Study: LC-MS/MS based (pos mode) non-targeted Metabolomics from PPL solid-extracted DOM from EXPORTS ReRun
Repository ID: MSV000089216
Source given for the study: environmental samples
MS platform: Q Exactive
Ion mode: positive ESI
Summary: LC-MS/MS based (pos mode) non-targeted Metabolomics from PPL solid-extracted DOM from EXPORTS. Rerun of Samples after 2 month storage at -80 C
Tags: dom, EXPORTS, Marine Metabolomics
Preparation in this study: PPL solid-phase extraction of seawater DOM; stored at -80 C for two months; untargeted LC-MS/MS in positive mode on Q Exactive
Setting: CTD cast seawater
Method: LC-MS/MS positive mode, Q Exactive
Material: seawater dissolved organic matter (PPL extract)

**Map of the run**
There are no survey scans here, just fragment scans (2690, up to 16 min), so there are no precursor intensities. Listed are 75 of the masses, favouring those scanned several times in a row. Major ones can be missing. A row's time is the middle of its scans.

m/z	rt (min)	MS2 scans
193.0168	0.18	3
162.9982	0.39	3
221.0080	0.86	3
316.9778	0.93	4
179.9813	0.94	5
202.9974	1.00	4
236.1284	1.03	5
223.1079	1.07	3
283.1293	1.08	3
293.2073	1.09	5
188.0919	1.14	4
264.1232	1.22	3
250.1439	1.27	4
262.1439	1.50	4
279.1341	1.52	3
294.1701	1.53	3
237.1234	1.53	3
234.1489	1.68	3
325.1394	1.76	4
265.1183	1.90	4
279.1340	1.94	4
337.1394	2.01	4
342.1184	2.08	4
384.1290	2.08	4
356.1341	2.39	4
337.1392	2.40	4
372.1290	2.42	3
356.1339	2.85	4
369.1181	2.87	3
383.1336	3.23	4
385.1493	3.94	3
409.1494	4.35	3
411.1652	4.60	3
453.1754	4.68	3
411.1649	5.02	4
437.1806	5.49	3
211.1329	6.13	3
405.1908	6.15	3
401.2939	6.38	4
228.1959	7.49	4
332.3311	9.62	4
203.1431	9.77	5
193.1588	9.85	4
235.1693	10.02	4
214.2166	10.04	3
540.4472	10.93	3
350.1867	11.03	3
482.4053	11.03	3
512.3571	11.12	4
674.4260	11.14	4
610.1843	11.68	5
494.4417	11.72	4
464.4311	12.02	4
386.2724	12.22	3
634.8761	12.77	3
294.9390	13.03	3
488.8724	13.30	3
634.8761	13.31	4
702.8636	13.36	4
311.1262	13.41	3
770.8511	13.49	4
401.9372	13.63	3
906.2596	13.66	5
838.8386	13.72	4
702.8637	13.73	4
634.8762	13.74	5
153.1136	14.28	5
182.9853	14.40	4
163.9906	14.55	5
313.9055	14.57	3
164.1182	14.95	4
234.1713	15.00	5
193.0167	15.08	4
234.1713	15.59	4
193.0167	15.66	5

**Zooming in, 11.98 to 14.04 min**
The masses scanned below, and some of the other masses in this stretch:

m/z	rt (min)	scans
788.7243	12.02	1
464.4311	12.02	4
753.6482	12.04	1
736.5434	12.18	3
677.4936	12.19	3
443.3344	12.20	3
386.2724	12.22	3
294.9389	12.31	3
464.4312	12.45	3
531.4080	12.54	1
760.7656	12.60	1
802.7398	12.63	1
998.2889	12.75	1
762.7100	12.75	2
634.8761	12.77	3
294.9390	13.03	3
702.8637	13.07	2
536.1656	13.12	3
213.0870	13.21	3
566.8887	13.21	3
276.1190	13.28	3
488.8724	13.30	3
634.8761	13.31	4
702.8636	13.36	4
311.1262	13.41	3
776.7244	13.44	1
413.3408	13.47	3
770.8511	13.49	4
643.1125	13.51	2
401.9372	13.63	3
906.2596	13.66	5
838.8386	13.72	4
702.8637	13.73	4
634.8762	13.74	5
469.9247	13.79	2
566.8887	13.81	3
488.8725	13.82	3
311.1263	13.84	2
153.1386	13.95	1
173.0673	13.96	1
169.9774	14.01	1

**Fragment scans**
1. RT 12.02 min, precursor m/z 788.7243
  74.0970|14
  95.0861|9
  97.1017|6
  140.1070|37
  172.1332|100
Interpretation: Low-mass fragments fit 140.1070 C8H14NO+, 97.1017 C7H13+, 95.0861 C7H11+, 74.0970 C4H12N+.

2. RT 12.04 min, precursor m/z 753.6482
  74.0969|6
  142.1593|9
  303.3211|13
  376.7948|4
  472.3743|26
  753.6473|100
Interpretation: Low-mass fragments fit 142.1593 C9H20N+, 74.0969 C4H12N+.

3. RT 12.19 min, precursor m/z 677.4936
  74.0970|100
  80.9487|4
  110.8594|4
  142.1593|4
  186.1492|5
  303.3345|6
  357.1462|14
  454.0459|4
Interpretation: Ranked ion formulas (unconfirmed): C35H69N2O10+ 0.10. Low-mass fragments fit 74.0970 C4H12N+.

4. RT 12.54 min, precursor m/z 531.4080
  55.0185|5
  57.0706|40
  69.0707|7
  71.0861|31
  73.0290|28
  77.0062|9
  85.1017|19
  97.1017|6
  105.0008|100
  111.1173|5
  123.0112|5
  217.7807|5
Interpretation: [M+H]+ of C30H58O5S; probably CCCCCCCCCCCCOC(=O)CCSCCC(=O)OCCCCCCC(O)CCCCC or a near isomer. Likely class: Carboxylic acids and derivatives.
Peak formulas, by exact mass: 55.0185 = C3H3O+ | 57.0706 = C4H9+ | 69.0707 = C5H9+ | 71.0861 = C5H11+ | 73.0290 = C3H5O2+ | 77.0062 = C2H5OS+ | 85.1017 = C6H13+ | 97.1017 = C7H13+ | 105.0008 = C3H5O2S+ | 111.1173 = C8H15+ | 123.0112 = C3H7O3S+

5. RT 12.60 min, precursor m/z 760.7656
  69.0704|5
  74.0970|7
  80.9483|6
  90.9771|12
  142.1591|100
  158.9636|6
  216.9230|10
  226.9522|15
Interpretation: Low-mass fragments fit 142.1591 C9H20N+, 74.0970 C4H12N+, 69.0704 C5H9+.

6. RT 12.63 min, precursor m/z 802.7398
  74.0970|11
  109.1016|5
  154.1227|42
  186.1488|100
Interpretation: Low-mass fragments fit 109.1016 C8H13+, 74.0970 C4H12N+.

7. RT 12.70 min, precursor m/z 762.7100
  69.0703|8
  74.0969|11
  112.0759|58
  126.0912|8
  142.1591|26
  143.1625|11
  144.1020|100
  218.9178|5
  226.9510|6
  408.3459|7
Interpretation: Low-mass fragments fit 144.1020 C7H14NO2+, 142.1591 C9H20N+, 112.0759 C6H10NO+, 74.0969 C4H12N+, 69.0703 C5H9+.

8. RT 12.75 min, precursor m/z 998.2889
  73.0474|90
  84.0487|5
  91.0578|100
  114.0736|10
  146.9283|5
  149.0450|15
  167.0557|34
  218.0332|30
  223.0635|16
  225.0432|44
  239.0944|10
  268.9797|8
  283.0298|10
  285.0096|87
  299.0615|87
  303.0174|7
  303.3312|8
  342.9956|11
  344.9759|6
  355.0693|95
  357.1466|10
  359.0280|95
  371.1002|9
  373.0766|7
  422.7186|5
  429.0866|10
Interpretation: Reads as siloxane background ion.

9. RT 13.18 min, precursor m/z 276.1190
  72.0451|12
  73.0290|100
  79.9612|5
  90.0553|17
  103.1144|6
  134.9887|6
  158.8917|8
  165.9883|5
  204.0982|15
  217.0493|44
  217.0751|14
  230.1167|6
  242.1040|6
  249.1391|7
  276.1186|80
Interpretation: Low-mass fragments fit 90.0553 C3H8NO2+, 73.0290 C3H5O2+.

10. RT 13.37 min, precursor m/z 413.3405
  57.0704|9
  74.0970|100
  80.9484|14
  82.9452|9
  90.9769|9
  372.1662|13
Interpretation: Low-mass fragments fit 74.0970 C4H12N+, 57.0704 C4H9+.

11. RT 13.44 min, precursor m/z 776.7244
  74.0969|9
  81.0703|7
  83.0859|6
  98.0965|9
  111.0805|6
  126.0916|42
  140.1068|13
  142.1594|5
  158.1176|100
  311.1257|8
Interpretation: Low-mass fragments fit 158.1176 C8H16NO2+, 126.0916 C7H12NO+, 111.0805 C7H11O+, 98.0965 C6H12N+, 83.0859 C6H11+, 81.0703 C6H9+, 74.0969 C4H12N+.

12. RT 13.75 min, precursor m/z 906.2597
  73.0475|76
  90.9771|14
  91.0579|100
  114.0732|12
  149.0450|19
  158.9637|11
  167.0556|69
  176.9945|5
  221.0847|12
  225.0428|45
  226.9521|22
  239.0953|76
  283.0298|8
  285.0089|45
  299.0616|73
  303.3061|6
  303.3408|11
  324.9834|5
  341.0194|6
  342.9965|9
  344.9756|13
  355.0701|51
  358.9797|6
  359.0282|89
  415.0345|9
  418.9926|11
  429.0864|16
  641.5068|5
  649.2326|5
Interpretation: Reads as siloxane background ion.

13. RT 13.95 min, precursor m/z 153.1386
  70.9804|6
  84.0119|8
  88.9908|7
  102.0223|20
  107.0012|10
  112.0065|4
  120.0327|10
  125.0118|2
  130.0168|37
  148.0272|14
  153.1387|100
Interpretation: Tentative composition C9H17N2+. This ion alone may not settle the call.

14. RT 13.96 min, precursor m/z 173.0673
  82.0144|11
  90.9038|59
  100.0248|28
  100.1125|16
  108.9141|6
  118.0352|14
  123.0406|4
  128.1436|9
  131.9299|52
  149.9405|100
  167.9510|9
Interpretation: Not annotated.

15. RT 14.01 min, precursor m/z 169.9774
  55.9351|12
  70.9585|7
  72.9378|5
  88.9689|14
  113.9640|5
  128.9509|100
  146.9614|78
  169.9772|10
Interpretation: Reads as inorganic or metal-containing ion.

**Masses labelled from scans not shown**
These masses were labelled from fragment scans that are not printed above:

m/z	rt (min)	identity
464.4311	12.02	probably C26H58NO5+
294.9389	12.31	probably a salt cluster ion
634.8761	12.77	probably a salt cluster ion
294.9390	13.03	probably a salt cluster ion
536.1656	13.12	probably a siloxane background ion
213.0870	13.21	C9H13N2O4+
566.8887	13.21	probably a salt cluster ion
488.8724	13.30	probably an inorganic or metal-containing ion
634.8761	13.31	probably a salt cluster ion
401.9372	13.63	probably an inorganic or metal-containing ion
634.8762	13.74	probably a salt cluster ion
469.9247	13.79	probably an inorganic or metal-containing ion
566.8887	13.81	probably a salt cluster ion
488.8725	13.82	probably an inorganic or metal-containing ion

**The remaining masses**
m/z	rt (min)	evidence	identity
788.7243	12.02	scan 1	unlabelled
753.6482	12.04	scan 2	unlabelled
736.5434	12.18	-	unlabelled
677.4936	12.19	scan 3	unlabelled
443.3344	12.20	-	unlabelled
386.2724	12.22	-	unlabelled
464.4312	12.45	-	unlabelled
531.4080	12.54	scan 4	likely CCCCCCCCCCCCOC(=O)CCSCCC(=O)OCCCCCCC(O)CCCCC or an isomer, C30H58O5S [M+H]+, usually a lab contaminant
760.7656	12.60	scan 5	unlabelled
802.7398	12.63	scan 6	unlabelled
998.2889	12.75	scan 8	probably a siloxane background ion
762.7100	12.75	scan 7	unlabelled
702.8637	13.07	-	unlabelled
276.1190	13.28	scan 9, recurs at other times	unlabelled (perhaps background, or a peak's tail)
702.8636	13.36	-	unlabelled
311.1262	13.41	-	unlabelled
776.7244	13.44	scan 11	unlabelled
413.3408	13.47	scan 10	unlabelled
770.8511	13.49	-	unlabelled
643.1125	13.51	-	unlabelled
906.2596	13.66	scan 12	probably a siloxane background ion
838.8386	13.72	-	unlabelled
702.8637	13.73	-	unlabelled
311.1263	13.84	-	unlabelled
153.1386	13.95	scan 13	tentatively C9H17N2+
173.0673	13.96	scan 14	unlabelled
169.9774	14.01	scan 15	probably an inorganic or metal-containing ion